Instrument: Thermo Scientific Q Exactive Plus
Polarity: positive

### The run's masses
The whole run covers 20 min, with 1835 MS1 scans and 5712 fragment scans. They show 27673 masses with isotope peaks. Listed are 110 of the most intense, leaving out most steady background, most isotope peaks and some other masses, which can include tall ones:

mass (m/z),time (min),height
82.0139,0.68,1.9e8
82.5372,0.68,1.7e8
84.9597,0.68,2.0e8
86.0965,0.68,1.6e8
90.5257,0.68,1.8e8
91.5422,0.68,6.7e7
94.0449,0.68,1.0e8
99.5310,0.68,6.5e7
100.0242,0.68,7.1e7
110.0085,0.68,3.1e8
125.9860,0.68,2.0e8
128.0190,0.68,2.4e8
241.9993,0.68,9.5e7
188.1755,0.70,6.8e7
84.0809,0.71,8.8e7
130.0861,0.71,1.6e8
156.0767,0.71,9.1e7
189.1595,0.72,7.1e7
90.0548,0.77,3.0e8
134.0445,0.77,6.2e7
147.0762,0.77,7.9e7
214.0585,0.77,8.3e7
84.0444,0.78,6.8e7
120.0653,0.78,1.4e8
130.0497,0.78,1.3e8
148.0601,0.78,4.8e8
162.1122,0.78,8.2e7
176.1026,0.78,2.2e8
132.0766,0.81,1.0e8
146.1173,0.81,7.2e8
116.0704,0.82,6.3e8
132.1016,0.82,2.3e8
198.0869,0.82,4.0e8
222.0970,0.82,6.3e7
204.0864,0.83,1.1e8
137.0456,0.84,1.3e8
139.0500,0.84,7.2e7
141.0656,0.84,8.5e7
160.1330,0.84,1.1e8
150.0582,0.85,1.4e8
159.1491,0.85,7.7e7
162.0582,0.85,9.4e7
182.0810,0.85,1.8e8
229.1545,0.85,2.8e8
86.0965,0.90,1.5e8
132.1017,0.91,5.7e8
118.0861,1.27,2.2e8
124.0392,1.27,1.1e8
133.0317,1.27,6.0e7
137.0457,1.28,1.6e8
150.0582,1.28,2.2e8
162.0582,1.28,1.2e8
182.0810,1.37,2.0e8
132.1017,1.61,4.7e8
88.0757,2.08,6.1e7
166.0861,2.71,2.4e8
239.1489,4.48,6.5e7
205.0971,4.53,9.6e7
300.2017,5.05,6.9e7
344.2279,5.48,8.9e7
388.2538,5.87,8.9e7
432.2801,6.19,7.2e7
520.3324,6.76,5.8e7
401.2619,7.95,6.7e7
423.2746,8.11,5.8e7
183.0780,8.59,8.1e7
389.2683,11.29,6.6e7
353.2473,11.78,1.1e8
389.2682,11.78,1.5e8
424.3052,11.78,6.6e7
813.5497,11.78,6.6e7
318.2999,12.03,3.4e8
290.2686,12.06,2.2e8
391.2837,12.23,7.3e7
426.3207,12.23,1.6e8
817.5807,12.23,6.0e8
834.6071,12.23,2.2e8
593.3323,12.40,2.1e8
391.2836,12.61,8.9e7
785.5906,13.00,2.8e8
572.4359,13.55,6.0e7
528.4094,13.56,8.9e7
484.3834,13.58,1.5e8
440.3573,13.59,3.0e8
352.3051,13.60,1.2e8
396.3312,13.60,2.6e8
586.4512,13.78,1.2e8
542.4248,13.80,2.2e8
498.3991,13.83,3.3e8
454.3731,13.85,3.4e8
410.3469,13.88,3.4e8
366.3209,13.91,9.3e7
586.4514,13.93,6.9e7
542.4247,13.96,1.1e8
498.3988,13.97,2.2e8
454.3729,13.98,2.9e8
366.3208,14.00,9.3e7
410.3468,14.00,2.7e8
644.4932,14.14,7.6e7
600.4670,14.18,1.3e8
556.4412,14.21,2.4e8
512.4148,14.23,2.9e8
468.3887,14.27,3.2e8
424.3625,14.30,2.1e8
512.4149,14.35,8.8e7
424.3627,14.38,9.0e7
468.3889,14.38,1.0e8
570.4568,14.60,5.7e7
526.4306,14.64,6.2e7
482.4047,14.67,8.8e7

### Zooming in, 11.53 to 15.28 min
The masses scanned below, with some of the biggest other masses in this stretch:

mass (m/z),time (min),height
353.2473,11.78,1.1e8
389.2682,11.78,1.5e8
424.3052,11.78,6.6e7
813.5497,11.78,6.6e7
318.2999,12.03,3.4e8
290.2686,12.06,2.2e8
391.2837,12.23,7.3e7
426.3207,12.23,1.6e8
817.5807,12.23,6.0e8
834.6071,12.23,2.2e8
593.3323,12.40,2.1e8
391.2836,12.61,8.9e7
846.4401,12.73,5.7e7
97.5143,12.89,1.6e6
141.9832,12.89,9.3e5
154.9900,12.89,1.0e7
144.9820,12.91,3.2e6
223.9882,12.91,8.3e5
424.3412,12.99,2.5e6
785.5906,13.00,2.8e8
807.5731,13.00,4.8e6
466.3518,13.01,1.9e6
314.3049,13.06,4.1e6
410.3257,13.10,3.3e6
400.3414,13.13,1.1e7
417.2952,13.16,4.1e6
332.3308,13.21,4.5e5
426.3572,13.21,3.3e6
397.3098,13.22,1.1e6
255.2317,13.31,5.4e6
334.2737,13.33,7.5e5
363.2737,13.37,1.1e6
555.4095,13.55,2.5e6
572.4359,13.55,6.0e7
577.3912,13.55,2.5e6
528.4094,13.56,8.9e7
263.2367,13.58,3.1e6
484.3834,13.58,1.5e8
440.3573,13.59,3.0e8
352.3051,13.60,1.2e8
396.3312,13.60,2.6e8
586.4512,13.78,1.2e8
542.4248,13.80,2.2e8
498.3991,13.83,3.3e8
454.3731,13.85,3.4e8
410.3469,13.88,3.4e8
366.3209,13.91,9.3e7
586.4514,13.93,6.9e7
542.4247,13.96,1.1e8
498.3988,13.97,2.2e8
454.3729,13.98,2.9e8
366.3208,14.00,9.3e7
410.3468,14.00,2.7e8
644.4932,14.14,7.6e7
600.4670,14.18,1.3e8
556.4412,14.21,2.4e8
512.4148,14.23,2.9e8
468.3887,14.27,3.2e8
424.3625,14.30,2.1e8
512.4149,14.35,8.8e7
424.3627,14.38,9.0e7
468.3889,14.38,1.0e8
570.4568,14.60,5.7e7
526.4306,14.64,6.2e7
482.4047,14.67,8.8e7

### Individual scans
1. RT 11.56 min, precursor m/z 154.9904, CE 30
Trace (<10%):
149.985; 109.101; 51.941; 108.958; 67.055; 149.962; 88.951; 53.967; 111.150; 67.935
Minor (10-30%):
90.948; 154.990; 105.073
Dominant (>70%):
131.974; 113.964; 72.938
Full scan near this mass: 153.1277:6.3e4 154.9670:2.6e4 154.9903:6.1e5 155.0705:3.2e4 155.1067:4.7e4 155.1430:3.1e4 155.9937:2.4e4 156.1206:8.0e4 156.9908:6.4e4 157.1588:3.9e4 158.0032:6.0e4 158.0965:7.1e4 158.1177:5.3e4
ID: Reads as inorganic or metal-containing ion. Confidence 0.80.

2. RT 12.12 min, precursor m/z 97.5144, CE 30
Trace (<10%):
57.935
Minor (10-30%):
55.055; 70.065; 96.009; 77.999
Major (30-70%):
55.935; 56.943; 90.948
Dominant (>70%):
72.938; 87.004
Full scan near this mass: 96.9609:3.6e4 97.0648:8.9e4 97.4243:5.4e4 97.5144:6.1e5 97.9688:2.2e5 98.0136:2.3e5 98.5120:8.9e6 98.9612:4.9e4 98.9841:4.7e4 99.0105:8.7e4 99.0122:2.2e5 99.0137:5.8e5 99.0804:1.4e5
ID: No confident formula. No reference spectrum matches. The spectrum may be mixed.

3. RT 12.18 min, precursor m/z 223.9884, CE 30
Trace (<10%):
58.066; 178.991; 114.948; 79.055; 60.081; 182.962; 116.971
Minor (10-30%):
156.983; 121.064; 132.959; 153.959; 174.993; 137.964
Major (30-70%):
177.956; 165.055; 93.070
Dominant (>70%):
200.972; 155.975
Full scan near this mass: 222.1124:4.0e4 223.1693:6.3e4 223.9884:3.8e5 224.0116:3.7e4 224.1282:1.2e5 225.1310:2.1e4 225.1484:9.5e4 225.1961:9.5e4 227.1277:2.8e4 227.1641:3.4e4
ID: Reads as inorganic or metal-containing ion. Confidence 0.80.

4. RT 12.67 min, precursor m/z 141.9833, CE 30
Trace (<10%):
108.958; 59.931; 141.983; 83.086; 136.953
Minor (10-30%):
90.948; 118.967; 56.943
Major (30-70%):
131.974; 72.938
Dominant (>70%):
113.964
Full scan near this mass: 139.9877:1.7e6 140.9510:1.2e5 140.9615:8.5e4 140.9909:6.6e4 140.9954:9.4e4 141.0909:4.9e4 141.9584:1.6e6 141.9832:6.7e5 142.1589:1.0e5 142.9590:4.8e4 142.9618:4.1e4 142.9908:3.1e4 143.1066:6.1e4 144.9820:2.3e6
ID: Reads as inorganic or metal-containing ion. Confidence 0.80. The spectrum may be mixed.

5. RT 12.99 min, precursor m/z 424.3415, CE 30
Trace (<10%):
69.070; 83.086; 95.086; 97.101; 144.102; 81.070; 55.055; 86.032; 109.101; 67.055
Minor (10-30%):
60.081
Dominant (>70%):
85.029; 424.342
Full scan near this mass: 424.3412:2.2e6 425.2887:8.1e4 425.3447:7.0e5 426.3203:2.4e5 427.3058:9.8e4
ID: Fragment formulas: 85.029 C4H5O2+, 60.081 C3H10N+. Composition C25H46NO4+; not identified further. Confidence 1.00. Class: Fatty Acyls.

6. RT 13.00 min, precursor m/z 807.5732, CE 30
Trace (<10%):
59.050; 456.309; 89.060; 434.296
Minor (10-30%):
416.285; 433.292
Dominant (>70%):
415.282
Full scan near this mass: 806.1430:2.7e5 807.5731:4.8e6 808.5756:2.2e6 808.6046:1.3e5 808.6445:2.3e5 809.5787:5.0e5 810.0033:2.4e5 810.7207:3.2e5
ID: Fragments: 433.292 C24H42NaO5+, 415.282 C24H40NaO4+, 59.050 C3H7O+. Composition C48H80NaO8+; not identified further. Confidence 0.94.

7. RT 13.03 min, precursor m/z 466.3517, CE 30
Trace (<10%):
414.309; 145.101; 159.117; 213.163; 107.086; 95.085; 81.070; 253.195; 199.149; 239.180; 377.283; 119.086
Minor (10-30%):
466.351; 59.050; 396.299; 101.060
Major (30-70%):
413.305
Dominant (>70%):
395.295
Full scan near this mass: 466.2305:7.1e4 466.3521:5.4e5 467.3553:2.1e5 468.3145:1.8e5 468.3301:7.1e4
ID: Peaks explained: 413.305 C27H41O3+, 395.295 C27H39O2+, 213.163 C16H21+, 159.117 C12H15+, 145.101 C11H13+, 107.086 C8H11+. Level 3: related to the [M+NH4]+ ion of trihydroxycholestanoic acid, CC(CCCC(C)C1CCC2C3C(O)CC4CC(O)CCC4(C)C3CC(O)C12C)C(=O)O, with -H2 (-2.0157 Da). Likely C27H44O5, observed as [M+NH4]+. Reads as two fewer hydrogens (one more ring or double bond). The scaffold is a hypothesis.

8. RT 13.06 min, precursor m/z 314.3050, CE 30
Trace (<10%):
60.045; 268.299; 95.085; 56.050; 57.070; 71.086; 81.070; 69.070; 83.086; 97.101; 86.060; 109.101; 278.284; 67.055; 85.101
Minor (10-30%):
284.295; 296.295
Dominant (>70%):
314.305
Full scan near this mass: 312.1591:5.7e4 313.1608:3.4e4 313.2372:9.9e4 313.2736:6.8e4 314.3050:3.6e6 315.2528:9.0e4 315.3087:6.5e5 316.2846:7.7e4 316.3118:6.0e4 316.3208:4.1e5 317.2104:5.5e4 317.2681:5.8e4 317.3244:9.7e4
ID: Fragment formulas: 296.295 C19H38NO+, 284.295 C18H38NO+, 268.299 C18H38N+, 95.085 C7H11+, 60.045 C2H6NO+, 56.050 C3H6N+. Composition C19H40NO2+; not identified further. Confidence 1.00.
Chance of each structure for C19H39NO2 [M+H]+: 2-amino-1-hydroxynonadecan-3-one, CCCCCCCCCCCCCCCCC(=O)C(N)CO, p=0.10 | other, p=0.90

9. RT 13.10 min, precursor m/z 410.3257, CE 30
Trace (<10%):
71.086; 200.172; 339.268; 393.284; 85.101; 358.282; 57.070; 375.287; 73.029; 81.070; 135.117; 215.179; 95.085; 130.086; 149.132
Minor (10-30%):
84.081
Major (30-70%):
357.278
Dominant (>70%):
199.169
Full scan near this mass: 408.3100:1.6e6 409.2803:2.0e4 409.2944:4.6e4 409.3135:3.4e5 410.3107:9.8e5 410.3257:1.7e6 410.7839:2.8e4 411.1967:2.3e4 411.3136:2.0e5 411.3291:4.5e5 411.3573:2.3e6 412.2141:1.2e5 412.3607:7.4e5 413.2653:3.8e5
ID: Fragments: 357.278 C24H37O2+, 199.169 C12H23O2+. Composition C24H44NO4+; not identified further. Confidence 0.93. Class: Steroids and steroid derivatives.

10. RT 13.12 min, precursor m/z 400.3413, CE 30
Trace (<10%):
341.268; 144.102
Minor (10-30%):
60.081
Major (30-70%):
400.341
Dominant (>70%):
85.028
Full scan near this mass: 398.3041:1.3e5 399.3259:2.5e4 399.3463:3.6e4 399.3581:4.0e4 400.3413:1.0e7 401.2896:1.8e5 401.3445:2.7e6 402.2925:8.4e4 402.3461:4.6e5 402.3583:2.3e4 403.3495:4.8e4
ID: Composition C23H46NO4+; not identified further. Confidence 1.00. Class: Fatty Acyls.

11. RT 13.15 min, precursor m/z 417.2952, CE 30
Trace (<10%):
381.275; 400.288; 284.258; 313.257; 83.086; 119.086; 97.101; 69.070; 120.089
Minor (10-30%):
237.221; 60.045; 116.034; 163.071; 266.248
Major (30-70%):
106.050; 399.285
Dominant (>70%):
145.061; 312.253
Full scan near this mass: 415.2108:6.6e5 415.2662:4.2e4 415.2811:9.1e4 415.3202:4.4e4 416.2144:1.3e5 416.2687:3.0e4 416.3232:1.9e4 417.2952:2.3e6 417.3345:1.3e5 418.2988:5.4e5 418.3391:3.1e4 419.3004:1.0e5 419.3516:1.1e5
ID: Assigned ions: 399.285 C21H39N2O5+, 312.253 C18H34NO3+, 237.221 C16H29O+, 145.061 C5H9N2O3+, 106.050 C3H8NO3+, 60.045 C2H6NO+. Ion C21H41N2O6+, likely [M+H]+ of C21H40N2O6; structure open. Confidence 0.99. Class: Carboxylic acids and derivatives.
Chance of each structure for C21H40N2O6 [M+H]+: CCCCCCCCCCCCCC(O)CC(=O)NCC(=O)NC(CO)C(=O)O (in silico), p=0.15 | CC(C)CCCCCCCCCCC(O)CC(=O)NCC(=O)NC(CO)C(=O)O (in silico), p=0.06 | other, p=0.79

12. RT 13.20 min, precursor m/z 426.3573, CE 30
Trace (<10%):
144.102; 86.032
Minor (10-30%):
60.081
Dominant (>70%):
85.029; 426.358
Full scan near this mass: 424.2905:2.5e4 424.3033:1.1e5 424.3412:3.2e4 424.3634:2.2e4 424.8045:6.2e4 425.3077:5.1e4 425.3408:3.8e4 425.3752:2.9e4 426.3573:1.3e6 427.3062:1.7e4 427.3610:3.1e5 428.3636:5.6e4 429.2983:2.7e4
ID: Fragments: 85.029 C4H5O2+, 60.081 C3H10N+. Composition C25H48NO4+; not identified further. Confidence 1.00.

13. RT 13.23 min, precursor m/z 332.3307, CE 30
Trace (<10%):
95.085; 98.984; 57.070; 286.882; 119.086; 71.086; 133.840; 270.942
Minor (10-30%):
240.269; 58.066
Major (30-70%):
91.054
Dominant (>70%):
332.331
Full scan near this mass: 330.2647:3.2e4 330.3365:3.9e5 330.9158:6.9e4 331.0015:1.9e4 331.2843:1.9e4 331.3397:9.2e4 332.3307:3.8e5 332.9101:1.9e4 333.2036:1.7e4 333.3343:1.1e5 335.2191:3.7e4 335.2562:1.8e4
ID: Peaks explained: 240.269 C16H34N+, 91.054 C7H7+, 58.066 C3H8N+. Composition C23H42N+; not identified further. Confidence 1.00. Class: Benzene and substituted derivatives.

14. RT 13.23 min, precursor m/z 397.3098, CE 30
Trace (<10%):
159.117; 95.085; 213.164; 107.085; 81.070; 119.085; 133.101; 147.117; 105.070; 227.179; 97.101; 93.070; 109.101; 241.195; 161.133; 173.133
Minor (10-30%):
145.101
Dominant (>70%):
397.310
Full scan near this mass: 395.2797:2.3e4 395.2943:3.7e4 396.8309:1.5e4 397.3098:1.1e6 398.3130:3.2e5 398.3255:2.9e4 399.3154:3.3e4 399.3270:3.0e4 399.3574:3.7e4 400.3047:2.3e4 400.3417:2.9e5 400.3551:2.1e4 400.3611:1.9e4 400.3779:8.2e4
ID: Fragments: 213.164 C16H21+, 159.117 C12H15+, 145.101 C11H13+, 107.085 C8H11+, 95.085 C7H11+, 81.070 C6H9+. Composition C27H41O2+; not identified further. Confidence 1.00. Class: Steroids and steroid derivatives.

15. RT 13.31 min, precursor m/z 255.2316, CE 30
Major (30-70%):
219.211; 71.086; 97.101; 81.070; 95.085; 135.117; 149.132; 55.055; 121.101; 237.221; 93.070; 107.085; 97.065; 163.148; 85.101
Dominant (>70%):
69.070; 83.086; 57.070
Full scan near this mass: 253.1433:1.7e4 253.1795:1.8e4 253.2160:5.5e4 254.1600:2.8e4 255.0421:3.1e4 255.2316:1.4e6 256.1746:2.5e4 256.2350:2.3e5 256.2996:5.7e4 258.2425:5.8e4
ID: Fragment formulas: 83.086 C6H11+, 69.070 C5H9+, 57.070 C4H9+. Composition C16H31O2+; not identified further. Confidence 1.00. Class: Fatty Acyls.

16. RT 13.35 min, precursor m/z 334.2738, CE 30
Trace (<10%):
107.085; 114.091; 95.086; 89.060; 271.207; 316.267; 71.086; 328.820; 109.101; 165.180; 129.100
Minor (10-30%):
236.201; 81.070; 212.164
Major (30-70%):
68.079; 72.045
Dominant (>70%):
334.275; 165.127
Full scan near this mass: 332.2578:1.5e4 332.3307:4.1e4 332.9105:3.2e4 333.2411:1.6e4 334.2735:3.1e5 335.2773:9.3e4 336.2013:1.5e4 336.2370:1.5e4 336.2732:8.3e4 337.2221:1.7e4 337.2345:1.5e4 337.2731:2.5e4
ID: Assigned product ions: 236.201 C15H26NO+, 165.127 C11H17O+, 72.045 C3H6NO+. Composition C21H36NO2+; not identified further. Confidence 0.92.

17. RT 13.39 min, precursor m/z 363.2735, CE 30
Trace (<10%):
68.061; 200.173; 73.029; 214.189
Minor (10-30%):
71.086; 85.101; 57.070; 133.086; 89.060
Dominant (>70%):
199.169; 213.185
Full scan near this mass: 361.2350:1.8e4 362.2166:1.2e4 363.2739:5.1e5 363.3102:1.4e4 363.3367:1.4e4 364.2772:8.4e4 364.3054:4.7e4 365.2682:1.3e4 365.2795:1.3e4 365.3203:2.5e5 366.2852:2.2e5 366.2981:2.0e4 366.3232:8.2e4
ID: Ion C19H39O6+, likely [M+H]+ of C19H38O6; structure open. Confidence 0.91. Class: Fatty Acyls.

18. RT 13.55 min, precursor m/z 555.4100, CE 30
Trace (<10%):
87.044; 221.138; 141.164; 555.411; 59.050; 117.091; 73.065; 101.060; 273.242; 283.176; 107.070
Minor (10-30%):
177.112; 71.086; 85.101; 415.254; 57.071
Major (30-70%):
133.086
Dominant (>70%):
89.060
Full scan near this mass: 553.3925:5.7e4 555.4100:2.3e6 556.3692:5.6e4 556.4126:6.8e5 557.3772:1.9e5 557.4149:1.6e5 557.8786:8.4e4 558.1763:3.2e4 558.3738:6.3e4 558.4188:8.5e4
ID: Fragment formulas: 177.112 C8H17O4+, 89.060 C4H9O2+, 71.086 C5H11+. [M+H]+ of C28H58O10; a weak lead is CCCCCCCCCCOCCOCCOCCOCCOCCOCCOCCOCCOCCO or something close to it. Confidence 0.51. Class: Organooxygen compounds.

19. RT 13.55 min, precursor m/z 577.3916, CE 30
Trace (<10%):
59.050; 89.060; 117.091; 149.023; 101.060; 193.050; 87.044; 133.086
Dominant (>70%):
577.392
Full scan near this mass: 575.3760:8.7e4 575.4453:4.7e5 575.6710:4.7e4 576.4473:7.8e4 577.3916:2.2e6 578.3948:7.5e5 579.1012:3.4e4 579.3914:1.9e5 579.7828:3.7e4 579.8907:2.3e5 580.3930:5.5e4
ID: Elutes with scan 18, and the two masses fit one molecule, C28H58O10, as [M+H]+ there and [M+Na]+ here. That would make the ion C28H58NaO10+.

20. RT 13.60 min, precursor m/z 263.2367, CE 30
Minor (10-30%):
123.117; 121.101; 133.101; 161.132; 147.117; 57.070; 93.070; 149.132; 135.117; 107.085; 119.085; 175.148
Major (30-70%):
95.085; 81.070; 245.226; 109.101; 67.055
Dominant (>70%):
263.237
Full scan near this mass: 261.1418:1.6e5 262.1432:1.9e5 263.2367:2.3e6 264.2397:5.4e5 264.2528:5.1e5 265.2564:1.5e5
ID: Peaks explained: 245.226 C18H29+, 109.101 C8H13+, 95.085 C7H11+, 81.070 C6H9+. Composition C18H31O+; not identified further. Confidence 1.00. Class: Fatty Acyls.

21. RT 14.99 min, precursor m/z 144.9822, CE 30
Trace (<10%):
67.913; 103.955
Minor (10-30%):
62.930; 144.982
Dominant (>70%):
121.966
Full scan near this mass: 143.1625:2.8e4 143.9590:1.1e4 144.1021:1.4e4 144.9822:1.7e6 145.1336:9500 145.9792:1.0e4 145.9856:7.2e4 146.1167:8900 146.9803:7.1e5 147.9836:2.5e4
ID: Reads as inorganic or metal-containing ion. Confidence 0.80.

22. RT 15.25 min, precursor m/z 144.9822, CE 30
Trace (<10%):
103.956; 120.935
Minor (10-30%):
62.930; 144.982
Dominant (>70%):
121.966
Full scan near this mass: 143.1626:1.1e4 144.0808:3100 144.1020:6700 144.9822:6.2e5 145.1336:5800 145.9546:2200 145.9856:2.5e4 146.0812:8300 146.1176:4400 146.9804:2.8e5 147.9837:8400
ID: Reads as inorganic or metal-containing ion. Confidence 0.80.

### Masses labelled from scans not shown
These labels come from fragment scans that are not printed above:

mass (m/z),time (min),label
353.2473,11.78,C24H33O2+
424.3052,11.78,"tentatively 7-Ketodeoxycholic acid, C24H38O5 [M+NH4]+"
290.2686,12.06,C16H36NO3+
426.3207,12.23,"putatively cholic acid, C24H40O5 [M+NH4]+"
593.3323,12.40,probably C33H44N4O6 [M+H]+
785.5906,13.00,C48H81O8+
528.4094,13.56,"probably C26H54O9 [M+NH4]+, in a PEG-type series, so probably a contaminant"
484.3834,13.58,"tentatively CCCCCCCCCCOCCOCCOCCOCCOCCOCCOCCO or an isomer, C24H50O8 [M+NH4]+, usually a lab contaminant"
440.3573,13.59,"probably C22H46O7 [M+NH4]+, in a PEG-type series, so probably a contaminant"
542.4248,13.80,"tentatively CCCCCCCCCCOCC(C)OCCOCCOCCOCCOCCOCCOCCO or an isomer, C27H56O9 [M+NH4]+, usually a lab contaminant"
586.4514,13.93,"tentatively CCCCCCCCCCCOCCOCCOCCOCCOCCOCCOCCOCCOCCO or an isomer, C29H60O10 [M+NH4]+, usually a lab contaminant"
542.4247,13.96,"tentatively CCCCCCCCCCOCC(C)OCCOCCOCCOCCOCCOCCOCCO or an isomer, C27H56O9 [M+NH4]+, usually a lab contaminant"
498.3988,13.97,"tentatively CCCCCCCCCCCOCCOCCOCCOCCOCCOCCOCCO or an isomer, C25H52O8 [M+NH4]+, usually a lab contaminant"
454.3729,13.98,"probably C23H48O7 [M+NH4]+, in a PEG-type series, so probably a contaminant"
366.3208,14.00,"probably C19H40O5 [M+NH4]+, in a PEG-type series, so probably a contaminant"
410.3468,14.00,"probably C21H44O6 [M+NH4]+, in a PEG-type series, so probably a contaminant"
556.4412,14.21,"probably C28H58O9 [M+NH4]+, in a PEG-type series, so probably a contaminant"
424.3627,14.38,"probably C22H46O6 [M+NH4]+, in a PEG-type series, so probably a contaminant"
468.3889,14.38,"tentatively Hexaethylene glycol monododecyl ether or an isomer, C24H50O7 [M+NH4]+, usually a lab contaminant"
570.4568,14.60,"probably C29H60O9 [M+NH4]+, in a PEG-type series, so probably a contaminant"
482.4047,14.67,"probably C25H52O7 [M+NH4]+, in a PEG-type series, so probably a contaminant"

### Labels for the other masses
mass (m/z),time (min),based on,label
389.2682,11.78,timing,probably [M+H-H2O]+ of the molecule that gives 424.3052 (tentatively 7-Ketodeoxycholic acid)
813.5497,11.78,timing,probably [2M+H]+ of the molecule that gives 424.3052 (tentatively 7-Ketodeoxycholic acid)
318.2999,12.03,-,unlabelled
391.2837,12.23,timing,probably [M+H-H2O]+ of the molecule that gives 426.3207 (putatively cholic acid)
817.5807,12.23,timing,probably [2M+H]+ of the molecule that gives 426.3207 (putatively cholic acid)
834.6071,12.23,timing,probably [2M+NH4]+ of the molecule that gives 426.3207 (putatively cholic acid)
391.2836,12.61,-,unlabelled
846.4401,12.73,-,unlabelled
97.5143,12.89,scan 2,unlabelled
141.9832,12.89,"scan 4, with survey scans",probably an isotope peak of 139.9877
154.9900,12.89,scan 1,probably an inorganic or metal-containing ion
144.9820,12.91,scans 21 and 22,probably an inorganic or metal-containing ion
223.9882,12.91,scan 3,probably an inorganic or metal-containing ion
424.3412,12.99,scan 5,C25H46NO4+
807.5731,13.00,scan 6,C48H80NaO8+
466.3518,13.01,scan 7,probably C27H44O5 [M+NH4]+
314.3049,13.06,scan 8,C19H40NO2+
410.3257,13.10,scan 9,C24H44NO4+
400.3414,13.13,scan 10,C23H46NO4+
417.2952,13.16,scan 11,probably C21H40N2O6 [M+H]+
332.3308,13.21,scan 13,C23H42N+
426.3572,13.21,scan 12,C25H48NO4+
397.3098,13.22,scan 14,C27H41O2+
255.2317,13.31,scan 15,C16H31O2+
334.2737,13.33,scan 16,C21H36NO2+
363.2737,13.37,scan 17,probably C19H38O6 [M+H]+
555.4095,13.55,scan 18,"tentatively CCCCCCCCCCOCCOCCOCCOCCOCCOCCOCCOCCOCCO or an isomer, C28H58O10 [M+H]+, usually a lab contaminant"
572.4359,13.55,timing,"probably [M+NH4]+ of the molecule that gives 555.4095 (tentatively CCCCCCCCCCOCCOCCOCCOCCOCCOCCOCCOCCOCCO or an isomer), usually a lab contaminant"
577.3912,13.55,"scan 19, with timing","probably [M+Na]+ of the molecule that gives 555.4095 (tentatively CCCCCCCCCCOCCOCCOCCOCCOCCOCCOCCOCCOCCO or an isomer), usually a lab contaminant"
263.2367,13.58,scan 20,C18H31O+
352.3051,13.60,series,"likely an ethoxylated polymer, one of a series with steps of C2H4O"
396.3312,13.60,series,"likely an ethoxylated polymer, one of a series with steps of C2H4O"
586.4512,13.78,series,"likely an ethoxylated polymer, one of a series with steps of C2H4O"
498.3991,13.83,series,"likely an ethoxylated polymer, one of a series with steps of C2H4O"
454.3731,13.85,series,"likely an ethoxylated polymer, one of a series with steps of C2H4O"
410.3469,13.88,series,"likely an ethoxylated polymer, one of a series with steps of C2H4O"
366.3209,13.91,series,"likely an ethoxylated polymer, one of a series with steps of C2H4O"
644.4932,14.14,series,"likely an ethoxylated polymer, one of a series with steps of C2H4O"
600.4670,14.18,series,"likely an ethoxylated polymer, one of a series with steps of C2H4O"
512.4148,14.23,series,"likely an ethoxylated polymer, one of a series with steps of C2H4O"
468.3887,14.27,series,"likely an ethoxylated polymer, one of a series with steps of C2H4O"
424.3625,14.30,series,"likely an ethoxylated polymer, one of a series with steps of C2H4O"
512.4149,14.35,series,"likely an ethoxylated polymer, one of a series with steps of C2H4O"
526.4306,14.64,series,"likely an ethoxylated polymer, one of a series with steps of C2H4O"

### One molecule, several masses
- At 11.78 min, 3 masses probably come from one molecule, tentatively 7-Ketodeoxycholic acid (C24H38O5): 424.3052 [M+NH4]+, 389.2682 [M+H-H2O]+ and 813.5497 [2M+H]+.
- At 12.23 min, 4 masses probably come from one molecule, putatively cholic acid (C24H40O5): 426.3207 [M+NH4]+, 391.2837 [M+H-H2O]+, 817.5807 [2M+H]+ and 834.6071 [2M+NH4]+.
- At 13.55 min, 3 masses probably come from one molecule, tentatively CCCCCCCCCCOCCOCCOCCOCCOCCOCCOCCOCCOCCO or an isomer (C28H58O10), usually a lab contaminant: 555.4095 [M+H]+, 577.3912 [M+Na]+ and 572.4359 [M+NH4]+.